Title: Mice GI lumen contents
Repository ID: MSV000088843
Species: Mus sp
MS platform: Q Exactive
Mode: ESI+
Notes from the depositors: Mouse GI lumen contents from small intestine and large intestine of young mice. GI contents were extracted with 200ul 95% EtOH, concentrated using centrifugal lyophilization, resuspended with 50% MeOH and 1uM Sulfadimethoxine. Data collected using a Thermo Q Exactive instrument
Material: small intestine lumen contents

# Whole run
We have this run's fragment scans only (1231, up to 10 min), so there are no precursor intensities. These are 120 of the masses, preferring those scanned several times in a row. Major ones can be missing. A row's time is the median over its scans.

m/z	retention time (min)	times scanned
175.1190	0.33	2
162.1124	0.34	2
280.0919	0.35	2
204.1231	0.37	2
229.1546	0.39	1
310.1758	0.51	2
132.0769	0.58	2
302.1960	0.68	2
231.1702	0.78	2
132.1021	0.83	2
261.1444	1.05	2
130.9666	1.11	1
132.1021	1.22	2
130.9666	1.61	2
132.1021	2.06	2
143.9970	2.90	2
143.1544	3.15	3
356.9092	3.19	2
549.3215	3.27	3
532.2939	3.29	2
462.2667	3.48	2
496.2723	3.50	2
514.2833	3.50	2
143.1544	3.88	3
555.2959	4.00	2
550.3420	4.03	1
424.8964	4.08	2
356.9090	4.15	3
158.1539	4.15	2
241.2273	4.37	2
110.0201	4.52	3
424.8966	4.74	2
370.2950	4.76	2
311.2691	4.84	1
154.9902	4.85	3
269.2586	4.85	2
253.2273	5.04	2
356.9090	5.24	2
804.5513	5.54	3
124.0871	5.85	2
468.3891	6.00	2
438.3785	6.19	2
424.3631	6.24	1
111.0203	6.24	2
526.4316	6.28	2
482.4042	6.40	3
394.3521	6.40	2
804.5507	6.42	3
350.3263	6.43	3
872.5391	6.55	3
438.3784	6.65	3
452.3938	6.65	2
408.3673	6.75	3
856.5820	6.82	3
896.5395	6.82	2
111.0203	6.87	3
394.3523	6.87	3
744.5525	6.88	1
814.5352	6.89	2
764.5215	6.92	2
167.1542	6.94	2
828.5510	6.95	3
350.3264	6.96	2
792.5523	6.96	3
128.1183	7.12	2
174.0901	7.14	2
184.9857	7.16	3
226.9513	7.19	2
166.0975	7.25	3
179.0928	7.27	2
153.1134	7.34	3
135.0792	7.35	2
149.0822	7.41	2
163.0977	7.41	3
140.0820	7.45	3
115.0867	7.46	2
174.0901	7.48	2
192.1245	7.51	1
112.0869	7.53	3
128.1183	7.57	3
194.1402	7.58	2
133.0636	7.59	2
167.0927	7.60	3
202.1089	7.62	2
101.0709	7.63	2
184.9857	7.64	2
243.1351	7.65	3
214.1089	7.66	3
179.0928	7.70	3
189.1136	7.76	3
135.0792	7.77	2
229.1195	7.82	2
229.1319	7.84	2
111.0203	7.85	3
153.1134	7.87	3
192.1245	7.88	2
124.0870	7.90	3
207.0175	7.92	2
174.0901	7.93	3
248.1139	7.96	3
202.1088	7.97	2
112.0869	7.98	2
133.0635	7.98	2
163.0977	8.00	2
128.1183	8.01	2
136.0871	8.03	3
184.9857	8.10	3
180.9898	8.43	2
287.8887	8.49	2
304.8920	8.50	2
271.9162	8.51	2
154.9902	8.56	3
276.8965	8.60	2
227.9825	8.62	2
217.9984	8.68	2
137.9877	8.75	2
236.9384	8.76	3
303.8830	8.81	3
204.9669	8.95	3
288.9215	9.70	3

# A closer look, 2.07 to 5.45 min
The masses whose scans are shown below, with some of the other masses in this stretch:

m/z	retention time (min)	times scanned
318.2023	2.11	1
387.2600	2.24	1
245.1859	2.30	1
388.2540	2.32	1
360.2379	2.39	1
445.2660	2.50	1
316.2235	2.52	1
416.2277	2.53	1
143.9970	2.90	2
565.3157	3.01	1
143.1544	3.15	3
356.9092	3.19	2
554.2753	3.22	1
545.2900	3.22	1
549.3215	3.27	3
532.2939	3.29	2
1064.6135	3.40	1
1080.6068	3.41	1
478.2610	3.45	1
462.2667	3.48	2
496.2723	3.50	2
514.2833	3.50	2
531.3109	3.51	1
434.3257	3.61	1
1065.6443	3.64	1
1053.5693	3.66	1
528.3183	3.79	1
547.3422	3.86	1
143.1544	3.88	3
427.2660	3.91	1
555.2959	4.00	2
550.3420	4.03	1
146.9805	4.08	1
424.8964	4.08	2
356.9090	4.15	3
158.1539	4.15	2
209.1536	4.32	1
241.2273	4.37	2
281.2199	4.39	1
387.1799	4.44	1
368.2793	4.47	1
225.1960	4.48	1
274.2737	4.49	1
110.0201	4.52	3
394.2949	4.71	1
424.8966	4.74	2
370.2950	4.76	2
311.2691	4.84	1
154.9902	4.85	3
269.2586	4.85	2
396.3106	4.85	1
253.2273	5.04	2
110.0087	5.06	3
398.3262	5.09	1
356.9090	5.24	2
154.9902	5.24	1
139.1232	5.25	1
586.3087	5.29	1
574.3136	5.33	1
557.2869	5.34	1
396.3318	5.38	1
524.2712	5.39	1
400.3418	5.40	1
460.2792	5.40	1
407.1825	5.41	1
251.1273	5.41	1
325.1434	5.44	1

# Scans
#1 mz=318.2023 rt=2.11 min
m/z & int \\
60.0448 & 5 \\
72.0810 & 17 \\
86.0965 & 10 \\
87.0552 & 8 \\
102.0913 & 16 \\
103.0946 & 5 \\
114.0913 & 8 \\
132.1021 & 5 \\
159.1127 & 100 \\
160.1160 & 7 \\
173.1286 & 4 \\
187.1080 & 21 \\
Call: C14H28N3O5+; most likely C14H27N3O5 as [M+H]+. No structure assigned. (p = 0.98). Class: Carboxylic acids and derivatives.
Peak formulas, by exact mass:
  m/z 187.1080 C8H15N2O3+
  m/z 173.1286 C8H17N2O2+
  m/z 159.1127 C7H15N2O2+
  m/z 132.1021 C6H14NO2+
  m/z 114.0913 C6H12NO+
  m/z 102.0913 C5H12NO+
  m/z 87.0552 C3H7N2O+
  m/z 86.0965 C5H12N+
  m/z 72.0810 C4H10N+
  m/z 60.0448 C2H6NO+
Possible structures for C14H27N3O5 [M+H]+ (probability):
  Ser-Val-Leu, CC(C)CC(NC(=O)C(NC(=O)C(N)CO)C(C)C)C(=O)O (15%)
  Ser-Val-Ile, CCC(C)C(NC(=O)C(NC(=O)C(N)CO)C(C)C)C(=O)O (12%)
  not listed (73%)

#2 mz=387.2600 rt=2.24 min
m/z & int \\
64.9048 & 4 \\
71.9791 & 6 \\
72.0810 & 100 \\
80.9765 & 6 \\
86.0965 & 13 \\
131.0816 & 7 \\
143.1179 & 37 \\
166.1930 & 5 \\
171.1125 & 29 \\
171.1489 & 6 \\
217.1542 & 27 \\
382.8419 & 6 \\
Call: C18H35N4O5+; most likely C18H34N4O5 as [M+H]+. No structure assigned. (p = 0.97). Class: Polypeptides.
Peak formulas, by exact mass:
  m/z 217.1542 C10H21N2O3+
  m/z 171.1489 C9H19N2O+
  m/z 171.1125 C8H15N2O2+
  m/z 143.1179 C7H15N2O+
  m/z 131.0816 C5H11N2O2+
  m/z 86.0965 C5H12N+
  m/z 72.0810 C4H10N+

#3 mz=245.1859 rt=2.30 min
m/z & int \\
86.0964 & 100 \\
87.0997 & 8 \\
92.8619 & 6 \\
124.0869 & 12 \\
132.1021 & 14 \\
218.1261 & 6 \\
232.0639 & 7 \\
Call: Tentatively Leucylleucine, CC(C)CC(N)C(=O)NC(CC(C)C)C(=O)O or a related isomer (C12H24N2O3, [M+H]+). (p = 0.51).
Peak formulas, by exact mass:
  m/z 132.1021 C6H14NO2+
  m/z 86.0964 C5H12N+

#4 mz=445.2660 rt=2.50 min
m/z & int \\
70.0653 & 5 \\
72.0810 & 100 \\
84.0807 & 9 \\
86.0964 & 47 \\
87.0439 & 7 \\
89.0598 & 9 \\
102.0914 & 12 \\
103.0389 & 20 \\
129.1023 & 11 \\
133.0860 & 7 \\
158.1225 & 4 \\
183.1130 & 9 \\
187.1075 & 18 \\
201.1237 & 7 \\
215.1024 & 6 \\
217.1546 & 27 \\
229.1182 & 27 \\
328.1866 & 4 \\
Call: C20H37N4O7+; most likely C20H36N4O7 as [M+H]+. No structure assigned. (p = 0.97). Class: Polypeptides.
Peak formulas, by exact mass:
  m/z 328.1866 C15H26N3O5+
  m/z 229.1182 C10H17N2O4+
  m/z 217.1546 C10H21N2O3+
  m/z 215.1024 C9H15N2O4+
  m/z 201.1237 C9H17N2O3+
  m/z 187.1075 C8H15N2O3+
  m/z 183.1130 C9H15N2O2+
  m/z 133.0860 C6H13O3+
  m/z 129.1023 C6H13N2O+
  m/z 103.0389 C4H7O3+
  m/z 102.0914 C5H12NO+
  m/z 89.0598 C4H9O2+
  m/z 87.0439 C4H7O2+
  m/z 86.0964 C5H12N+
  m/z 84.0807 C5H10N+
  m/z 72.0810 C4H10N+
  m/z 70.0653 C4H8N+
Possible structures for C20H36N4O7 [M+H]+ (probability):
  CC(C)CC(N)C(=O)NC(CC(=O)O)C(=O)NC(C(=O)NC(C(=O)O)C(C)C)C(C)C (in silico) (7%)
  CCC(C)C(N)C(=O)NC(CC(=O)O)C(=O)NC(C(=O)NC(C(=O)O)C(C)C)C(C)C (in silico) (4%)
  not listed (89%)

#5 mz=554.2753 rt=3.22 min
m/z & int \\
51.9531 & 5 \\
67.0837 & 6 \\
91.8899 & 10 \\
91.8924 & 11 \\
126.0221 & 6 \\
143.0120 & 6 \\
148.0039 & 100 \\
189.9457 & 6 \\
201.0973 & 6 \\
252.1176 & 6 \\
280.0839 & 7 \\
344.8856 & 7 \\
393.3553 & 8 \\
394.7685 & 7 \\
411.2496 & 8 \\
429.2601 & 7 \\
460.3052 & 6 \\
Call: The ion is C26H45NNaO8S+. (p = 0.95). Class: Steroids and steroid derivatives.
Peak formulas, by exact mass:
  m/z 460.3052 C25H43NNaO5+ (loss of CH2O3S)
  m/z 429.2601 C24H38NaO5+
  m/z 280.0839 C10H18NO6S+
  m/z 126.0221 C2H8NO3S+

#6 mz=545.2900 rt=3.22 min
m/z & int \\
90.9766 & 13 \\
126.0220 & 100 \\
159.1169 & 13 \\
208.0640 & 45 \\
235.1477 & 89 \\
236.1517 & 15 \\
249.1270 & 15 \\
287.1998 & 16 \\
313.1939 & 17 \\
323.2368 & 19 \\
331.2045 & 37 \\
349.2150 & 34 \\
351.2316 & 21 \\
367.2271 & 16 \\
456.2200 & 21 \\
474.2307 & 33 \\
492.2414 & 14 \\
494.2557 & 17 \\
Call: Best ion formula, uncertain: C26H45N2O8S+. (p = 0.84).
Peak formulas, by exact mass:
  m/z 492.2414 C26H38NO6S+ (loss of 2 H2O + NH3)
  m/z 474.2307 C26H36NO5S+
  m/z 456.2200 C26H34NO4S+
  m/z 313.1939 C16H29N2O2S+
  m/z 287.1998 C19H27O2+
  m/z 208.0640 C7H14NO4S+
  m/z 159.1169 C12H15+
  m/z 126.0220 C2H8NO3S+

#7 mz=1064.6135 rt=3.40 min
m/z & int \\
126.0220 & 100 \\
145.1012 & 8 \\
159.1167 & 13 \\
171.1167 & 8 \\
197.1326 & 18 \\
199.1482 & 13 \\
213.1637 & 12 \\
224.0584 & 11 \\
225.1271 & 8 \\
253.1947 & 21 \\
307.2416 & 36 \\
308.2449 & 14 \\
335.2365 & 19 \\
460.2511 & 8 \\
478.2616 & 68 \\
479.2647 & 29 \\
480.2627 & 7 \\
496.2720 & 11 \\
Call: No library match. No confident formula. Fragments with one fitting formula: 171.1167 C13H15+, 159.1167 C12H15+, 145.1012 C11H13+.

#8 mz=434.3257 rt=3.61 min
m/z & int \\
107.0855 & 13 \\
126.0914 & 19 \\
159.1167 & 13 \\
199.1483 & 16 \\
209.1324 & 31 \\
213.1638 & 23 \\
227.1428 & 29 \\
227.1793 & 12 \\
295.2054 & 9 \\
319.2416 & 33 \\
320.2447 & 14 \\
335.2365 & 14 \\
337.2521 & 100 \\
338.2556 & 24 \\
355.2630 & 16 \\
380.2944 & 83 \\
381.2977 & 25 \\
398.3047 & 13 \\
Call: The ion is C26H44NO4+. (p = 0.93).
Peak formulas, by exact mass:
  m/z 398.3047 C26H40NO2+ (loss of 2 H2O)
  m/z 380.2944 C26H38NO+ (loss of 3 H2O)
  m/z 355.2630 C24H35O2+
  m/z 337.2521 C24H33O+
  m/z 335.2365 C24H31O+
  m/z 319.2416 C24H31+
  m/z 227.1793 C17H23+
  m/z 227.1428 C16H19O+
  m/z 213.1638 C16H21+
  m/z 209.1324 C16H17+
  m/z 199.1483 C15H19+
  m/z 159.1167 C12H15+
  m/z 126.0914 C7H12NO+
  m/z 107.0855 C8H11+

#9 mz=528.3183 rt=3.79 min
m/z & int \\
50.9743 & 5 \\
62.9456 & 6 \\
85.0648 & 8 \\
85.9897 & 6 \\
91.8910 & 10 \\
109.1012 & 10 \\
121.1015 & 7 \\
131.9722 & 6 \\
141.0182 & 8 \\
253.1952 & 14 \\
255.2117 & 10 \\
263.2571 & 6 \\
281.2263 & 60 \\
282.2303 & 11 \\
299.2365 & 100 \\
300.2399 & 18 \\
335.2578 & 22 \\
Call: C27H46NO9+; most likely C27H42O9 as [M+NH4]+. No structure assigned. (p = 0.90).
Peak formulas, by exact mass:
  m/z 335.2578 C21H35O3+
  m/z 299.2365 C21H31O+
  m/z 281.2263 C21H29+
  m/z 255.2117 C19H27+
  m/z 253.1952 C19H25+
  m/z 141.0182 C6H5O4+
  m/z 121.1015 C9H13+
  m/z 109.1012 C8H13+
  m/z 85.0648 C5H9O+

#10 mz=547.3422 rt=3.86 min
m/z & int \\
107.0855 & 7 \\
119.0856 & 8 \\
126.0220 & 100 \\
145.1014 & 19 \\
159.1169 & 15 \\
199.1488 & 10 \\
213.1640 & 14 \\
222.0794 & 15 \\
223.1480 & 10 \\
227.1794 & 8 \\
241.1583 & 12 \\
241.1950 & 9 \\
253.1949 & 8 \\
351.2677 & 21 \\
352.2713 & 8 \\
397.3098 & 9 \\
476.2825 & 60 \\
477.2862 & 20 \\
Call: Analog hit: Taurocholic acid | CC(CCC(=O)NCCS(=O)(=O)O)C1CCC2C3C(O)CC4CC(O)CCC4(C)C3CC(O)C12C | [M+NH4]+ | delta +14.0157 | +CH2. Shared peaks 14, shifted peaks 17. Likely C27H47NO7S, observed as [M+NH4]+. The formula is firmer than the structure.
Peak formulas, by exact mass:
  m/z 476.2825 C27H42NO4S+
  m/z 241.1950 C18H25+
  m/z 241.1583 C17H21O+
  m/z 227.1794 C17H23+
  m/z 222.0794 C8H16NO4S+
  m/z 213.1640 C16H21+
  m/z 199.1488 C15H19+
  m/z 159.1169 C12H15+
  m/z 145.1014 C11H13+
  m/z 126.0220 C2H8NO3S+
  m/z 119.0856 C9H11+
  m/z 107.0855 C8H11+

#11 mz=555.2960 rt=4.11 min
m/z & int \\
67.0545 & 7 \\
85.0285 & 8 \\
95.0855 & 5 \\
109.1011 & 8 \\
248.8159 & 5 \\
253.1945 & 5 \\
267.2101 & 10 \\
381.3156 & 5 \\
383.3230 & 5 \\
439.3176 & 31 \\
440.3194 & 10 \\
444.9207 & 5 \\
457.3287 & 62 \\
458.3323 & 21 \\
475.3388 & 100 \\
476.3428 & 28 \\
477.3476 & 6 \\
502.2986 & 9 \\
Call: C27H48NaO8S+; most likely C27H48O8S as [M+Na]+. No structure assigned. (p = 0.92).
Peak formulas, by exact mass:
  m/z 475.3388 C27H48NaO5+ (loss of SO3)
  m/z 457.3287 C27H46NaO4+ (loss of H2O4S)
  m/z 267.2101 C20H27+
  m/z 253.1945 C19H25+
  m/z 109.1011 C8H13+
  m/z 95.0855 C7H11+
  m/z 85.0285 C4H5O2+
  m/z 67.0545 C5H7+

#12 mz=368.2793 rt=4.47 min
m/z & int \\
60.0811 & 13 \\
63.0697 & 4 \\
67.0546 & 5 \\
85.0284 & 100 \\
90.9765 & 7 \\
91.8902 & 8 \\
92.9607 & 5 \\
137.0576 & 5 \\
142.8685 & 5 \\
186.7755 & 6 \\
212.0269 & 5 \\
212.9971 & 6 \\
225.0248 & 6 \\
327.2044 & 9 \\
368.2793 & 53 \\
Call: The ion is C21H38NO4+. (p = 0.98). Class: Fatty Acyls. A better scan would help confirm this.
Peak formulas, by exact mass:
  m/z 368.2793 precursor
  m/z 85.0284 C4H5O2+
  m/z 67.0546 C5H7+
  m/z 60.0811 C3H10N+

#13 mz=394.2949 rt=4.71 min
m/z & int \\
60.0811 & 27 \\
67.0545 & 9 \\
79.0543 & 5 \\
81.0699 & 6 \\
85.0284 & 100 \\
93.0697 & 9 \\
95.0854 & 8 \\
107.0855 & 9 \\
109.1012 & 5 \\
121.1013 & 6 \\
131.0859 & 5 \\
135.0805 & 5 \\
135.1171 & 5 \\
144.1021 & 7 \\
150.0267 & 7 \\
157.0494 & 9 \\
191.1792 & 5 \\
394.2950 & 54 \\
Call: The ion is C23H40NO4+. (p = 1.00).
Peak formulas, by exact mass:
  m/z 394.2950 precursor
  m/z 191.1792 C14H23+
  m/z 157.0494 C7H9O4+
  m/z 144.1021 C7H14NO2+
  m/z 135.1171 C10H15+
  m/z 135.0805 C9H11O+
  m/z 131.0859 C10H11+
  m/z 121.1013 C9H13+
  m/z 109.1012 C8H13+
  m/z 107.0855 C8H11+
  m/z 95.0854 C7H11+
  m/z 93.0697 C7H9+
  m/z 85.0284 C4H5O2+
  m/z 81.0699 C6H9+
  m/z 79.0543 C6H7+
  m/z 67.0545 C5H7+
  m/z 60.0811 C3H10N+

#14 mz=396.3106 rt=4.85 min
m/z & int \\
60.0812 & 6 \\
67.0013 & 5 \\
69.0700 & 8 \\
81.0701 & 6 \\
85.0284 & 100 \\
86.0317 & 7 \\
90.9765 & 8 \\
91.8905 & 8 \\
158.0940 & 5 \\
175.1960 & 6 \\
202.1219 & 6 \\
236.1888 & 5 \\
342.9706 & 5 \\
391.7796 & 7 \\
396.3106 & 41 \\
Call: The ion is C23H42NO4+. (p = 1.00).
Peak formulas, by exact mass:
  m/z 396.3106 precursor
  m/z 202.1219 C13H16NO+
  m/z 85.0284 C4H5O2+
  m/z 81.0701 C6H9+
  m/z 69.0700 C5H9+
  m/z 60.0812 C3H10N+

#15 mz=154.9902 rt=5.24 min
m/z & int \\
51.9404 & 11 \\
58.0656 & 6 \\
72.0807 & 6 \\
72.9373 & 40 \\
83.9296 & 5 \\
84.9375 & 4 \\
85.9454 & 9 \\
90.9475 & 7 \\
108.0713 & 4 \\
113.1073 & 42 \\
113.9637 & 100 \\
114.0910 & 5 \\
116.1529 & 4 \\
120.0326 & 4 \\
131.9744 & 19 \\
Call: Reads as inorganic or metal-containing ion. (p = 0.80)

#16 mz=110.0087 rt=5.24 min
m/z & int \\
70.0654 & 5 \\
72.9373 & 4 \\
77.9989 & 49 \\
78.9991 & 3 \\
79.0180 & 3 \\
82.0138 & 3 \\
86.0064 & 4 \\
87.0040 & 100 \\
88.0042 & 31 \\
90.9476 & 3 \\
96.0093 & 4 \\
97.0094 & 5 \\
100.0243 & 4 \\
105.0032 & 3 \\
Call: Reads as magnesium adduct ion (MgC3H4NO2+). (p = 0.94)

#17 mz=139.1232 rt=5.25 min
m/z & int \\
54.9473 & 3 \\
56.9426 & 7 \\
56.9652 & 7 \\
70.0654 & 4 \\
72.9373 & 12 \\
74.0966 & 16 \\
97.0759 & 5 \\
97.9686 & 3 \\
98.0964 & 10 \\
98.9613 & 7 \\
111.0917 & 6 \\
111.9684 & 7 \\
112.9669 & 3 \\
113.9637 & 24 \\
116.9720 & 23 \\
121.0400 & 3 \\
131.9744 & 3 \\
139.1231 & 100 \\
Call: Best ion formula, uncertain: C8H15N2+. The call may need more than this one scan.

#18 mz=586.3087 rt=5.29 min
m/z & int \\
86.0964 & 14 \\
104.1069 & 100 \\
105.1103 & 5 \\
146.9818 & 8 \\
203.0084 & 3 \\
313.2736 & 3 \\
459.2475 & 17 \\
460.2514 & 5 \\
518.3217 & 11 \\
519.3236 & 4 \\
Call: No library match. No confident formula. Fragments with one fitting formula: 104.1069 C5H14NO+, 86.0964 C5H12N+.

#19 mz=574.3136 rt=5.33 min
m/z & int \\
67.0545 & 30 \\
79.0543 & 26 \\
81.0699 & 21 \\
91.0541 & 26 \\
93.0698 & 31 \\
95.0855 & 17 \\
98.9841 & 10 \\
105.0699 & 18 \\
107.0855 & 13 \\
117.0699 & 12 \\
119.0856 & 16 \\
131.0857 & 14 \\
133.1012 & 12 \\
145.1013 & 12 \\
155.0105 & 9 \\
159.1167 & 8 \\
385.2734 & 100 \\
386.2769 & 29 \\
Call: Tentatively the lipid LPG 22:6 (C28H45O9P, [M+NH4]+). (p = 0.55).
Peak formulas, by exact mass:
  m/z 385.2734 C25H37O3+
  m/z 159.1167 C12H15+
  m/z 155.0105 C3H8O5P+
  m/z 145.1013 C11H13+
  m/z 133.1012 C10H13+
  m/z 131.0857 C10H11+
  m/z 119.0856 C9H11+
  m/z 117.0699 C9H9+
  m/z 107.0855 C8H11+
  m/z 105.0699 C8H9+
  m/z 98.9841 H4O4P+
  m/z 95.0855 C7H11+
  m/z 93.0698 C7H9+
  m/z 91.0541 C7H7+
  m/z 81.0699 C6H9+
  m/z 79.0543 C6H7+
  m/z 67.0545 C5H7+

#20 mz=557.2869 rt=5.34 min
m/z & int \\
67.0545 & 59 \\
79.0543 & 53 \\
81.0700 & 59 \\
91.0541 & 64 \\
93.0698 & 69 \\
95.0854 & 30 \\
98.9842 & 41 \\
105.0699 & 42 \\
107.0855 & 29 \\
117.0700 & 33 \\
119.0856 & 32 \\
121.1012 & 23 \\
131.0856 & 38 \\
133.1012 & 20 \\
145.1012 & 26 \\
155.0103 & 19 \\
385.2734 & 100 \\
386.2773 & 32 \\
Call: Comes out with scan 19, and together they fit one molecule, C28H45O9P, as [M+NH4]+ there and [M+H]+ here. Tentatively the lipid LPG 22:6 (C28H45O9P, [M+H]+). (p = 0.64).
Peak formulas, by exact mass:
  m/z 385.2734 C25H37O3+
  m/z 155.0103 C3H8O5P+
  m/z 145.1012 C11H13+
  m/z 133.1012 C10H13+
  m/z 131.0856 C10H11+
  m/z 121.1012 C9H13+
  m/z 119.0856 C9H11+
  m/z 117.0700 C9H9+
  m/z 107.0855 C8H11+
  m/z 105.0699 C8H9+
  m/z 98.9842 H4O4P+
  m/z 95.0854 C7H11+
  m/z 93.0698 C7H9+
  m/z 91.0541 C7H7+
  m/z 81.0700 C6H9+
  m/z 79.0543 C6H7+
  m/z 67.0545 C5H7+

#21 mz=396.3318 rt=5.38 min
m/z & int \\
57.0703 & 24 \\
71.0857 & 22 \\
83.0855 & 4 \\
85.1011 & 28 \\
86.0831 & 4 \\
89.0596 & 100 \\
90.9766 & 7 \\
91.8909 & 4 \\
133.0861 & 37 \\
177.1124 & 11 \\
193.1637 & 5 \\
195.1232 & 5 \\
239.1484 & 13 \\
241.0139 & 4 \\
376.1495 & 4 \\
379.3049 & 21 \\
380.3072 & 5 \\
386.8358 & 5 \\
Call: Tentatively 2-[2-[2-[2-(2-decoxyethoxy)ethoxy]ethoxy]ethoxy]ethanol, CCCCCCCCCCOCCOCCOCCOCCOCCO or a related isomer (C20H42O6, [M+NH4]+). (p = 0.51).
Peak formulas, by exact mass:
  m/z 379.3049 C20H43O6+ (loss of NH3)
  m/z 239.1484 C10H23O6+
  m/z 195.1232 C8H19O5+
  m/z 177.1124 C8H17O4+
  m/z 133.0861 C6H13O3+
  m/z 89.0596 C4H9O2+
  m/z 85.1011 C6H13+
  m/z 83.0855 C6H11+
  m/z 71.0857 C5H11+
  m/z 57.0703 C4H9+

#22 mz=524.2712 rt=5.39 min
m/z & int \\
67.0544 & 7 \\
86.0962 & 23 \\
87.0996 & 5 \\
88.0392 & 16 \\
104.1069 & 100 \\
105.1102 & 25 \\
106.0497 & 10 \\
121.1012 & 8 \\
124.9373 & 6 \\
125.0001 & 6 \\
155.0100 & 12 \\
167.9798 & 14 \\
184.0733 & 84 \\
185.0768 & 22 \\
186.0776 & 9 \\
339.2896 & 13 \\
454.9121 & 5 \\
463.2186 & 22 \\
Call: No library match. No confident formula. Fragments with one fitting formula: 121.1012 C9H13+, 106.0497 C3H8NO3+, 104.1069 C5H14NO+, 88.0392 C3H6NO2+, 86.0962 C5H12N+, 67.0544 C5H7+.

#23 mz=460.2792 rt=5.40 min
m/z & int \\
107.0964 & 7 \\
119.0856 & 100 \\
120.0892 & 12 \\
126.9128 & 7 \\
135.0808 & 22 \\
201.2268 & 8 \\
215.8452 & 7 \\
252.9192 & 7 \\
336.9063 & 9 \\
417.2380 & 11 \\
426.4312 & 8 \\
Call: Tentatively the lipid LPE O-16:1 (C21H44NO6P, [M+Na]+). A better scan would help confirm this. (p = 0.50).
Peak formulas, by exact mass:
  m/z 417.2380 C19H39NaO6P+ (loss of C2H5N)
  m/z 135.0808 C9H11O+
  m/z 119.0856 C9H11+

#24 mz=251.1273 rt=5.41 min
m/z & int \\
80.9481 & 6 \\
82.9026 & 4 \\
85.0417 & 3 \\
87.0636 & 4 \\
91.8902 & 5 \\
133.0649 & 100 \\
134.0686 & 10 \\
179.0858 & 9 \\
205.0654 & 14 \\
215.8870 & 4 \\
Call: C14H19O4+; most likely C14H18O4 as [M+H]+. No structure assigned. (p = 0.89).
Peak formulas, by exact mass:
  m/z 179.0858 C14H11+
  m/z 133.0649 C9H9O+
Possible structures for C14H18O4 [M+H]+ (probability):
  Cinoxate, CCOCCOC(=O)C=Cc1ccc(OC)cc1 (40%)
  not listed (60%)

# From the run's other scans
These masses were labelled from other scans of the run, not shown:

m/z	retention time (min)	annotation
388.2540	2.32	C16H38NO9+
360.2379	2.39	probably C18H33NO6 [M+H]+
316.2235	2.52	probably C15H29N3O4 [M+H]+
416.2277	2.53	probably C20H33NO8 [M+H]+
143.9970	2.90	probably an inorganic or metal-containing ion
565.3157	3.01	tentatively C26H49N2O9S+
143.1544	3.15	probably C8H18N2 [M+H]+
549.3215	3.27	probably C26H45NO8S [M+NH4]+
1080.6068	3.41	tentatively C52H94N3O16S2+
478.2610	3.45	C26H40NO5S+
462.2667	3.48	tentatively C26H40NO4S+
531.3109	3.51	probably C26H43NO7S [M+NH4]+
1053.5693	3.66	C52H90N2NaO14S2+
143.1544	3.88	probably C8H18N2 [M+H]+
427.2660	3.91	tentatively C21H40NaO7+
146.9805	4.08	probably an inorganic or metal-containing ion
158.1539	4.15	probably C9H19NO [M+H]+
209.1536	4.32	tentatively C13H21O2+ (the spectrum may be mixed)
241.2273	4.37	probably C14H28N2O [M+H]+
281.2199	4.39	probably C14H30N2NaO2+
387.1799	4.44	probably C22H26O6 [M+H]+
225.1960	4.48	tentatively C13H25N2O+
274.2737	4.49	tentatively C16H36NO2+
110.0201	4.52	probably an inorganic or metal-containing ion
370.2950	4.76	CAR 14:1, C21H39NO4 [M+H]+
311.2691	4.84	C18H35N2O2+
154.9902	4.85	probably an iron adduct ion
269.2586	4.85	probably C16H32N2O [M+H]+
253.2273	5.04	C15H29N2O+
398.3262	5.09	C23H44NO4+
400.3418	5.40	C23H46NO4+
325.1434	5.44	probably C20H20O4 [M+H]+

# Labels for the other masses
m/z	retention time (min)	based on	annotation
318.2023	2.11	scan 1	probably C14H27N3O5 [M+H]+
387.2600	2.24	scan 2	probably C18H34N4O5 [M+H]+
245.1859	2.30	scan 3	tentatively Leucylleucine or an isomer, C12H24N2O3 [M+H]+
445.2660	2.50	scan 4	probably C20H36N4O7 [M+H]+
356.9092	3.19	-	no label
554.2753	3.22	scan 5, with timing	probably [M+Na]+ of the molecule that gives 549.3215 (C26H45NO8S)
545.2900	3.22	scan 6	tentatively C26H45N2O8S+
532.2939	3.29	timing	probably [M+H]+ of the molecule that gives 549.3215 (C26H45NO8S)
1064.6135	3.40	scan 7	no label
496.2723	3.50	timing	probably [M+H-H2O]+ of the molecule that gives 531.3109 (C26H43NO7S)
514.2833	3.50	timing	probably [M+H]+ of the molecule that gives 531.3109 (C26H43NO7S)
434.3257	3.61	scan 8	C26H44NO4+
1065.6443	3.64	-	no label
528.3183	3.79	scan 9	probably C27H42O9 [M+NH4]+
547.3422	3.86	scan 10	probably C27H47NO7S [M+NH4]+
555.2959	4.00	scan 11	probably C27H48O8S [M+Na]+
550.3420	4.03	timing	probably [M+NH4]+ of the molecule that gives 555.2959 (C27H48O8S)
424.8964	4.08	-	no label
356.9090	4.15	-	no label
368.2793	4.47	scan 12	probably C21H38NO4+
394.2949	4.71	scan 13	C23H40NO4+
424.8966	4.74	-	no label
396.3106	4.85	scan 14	C23H42NO4+
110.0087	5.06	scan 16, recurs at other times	probably a magnesium adduct ion (perhaps background, or a peak's tail)
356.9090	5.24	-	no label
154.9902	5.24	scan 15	probably an inorganic or metal-containing ion
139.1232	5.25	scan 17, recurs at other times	tentatively C8H15N2+ (perhaps background, or a peak's tail)
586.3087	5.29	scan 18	no label
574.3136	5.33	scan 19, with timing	probably [M+NH4]+ of the molecule that gives 557.2869 (tentatively LPG 22:6)
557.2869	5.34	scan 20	tentatively LPG 22:6, C28H45O9P [M+H]+
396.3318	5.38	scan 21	tentatively 2-[2-[2-[2-(2-decoxyethoxy)ethoxy]ethoxy]ethoxy]ethanol or an isomer, C20H42O6 [M+NH4]+, usually a lab contaminant
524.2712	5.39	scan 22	no label
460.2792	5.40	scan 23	tentatively LPE O-16:1, C21H44NO6P [M+Na]+
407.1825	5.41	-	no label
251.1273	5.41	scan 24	probably C14H18O4 [M+H]+

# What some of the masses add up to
- At 3.27 min, 3 masses probably come from one molecule, C26H45NO8S: 549.3215 [M+NH4]+, 532.2939 [M+H]+ and 554.2753 [M+Na]+.
- At 3.51 min, 3 masses probably come from one molecule, C26H43NO7S: 531.3109 [M+NH4]+, 514.2833 [M+H]+ and 496.2723 [M+H-H2O]+.
- At 4.00 min, 2 masses probably come from one molecule, C27H48O8S: 555.2959 [M+Na]+ and 550.3420 [M+NH4]+.
- At 5.34 min, 2 masses probably come from one molecule, tentatively LPG 22:6 (C28H45O9P): 557.2869 [M+H]+ and 574.3136 [M+NH4]+.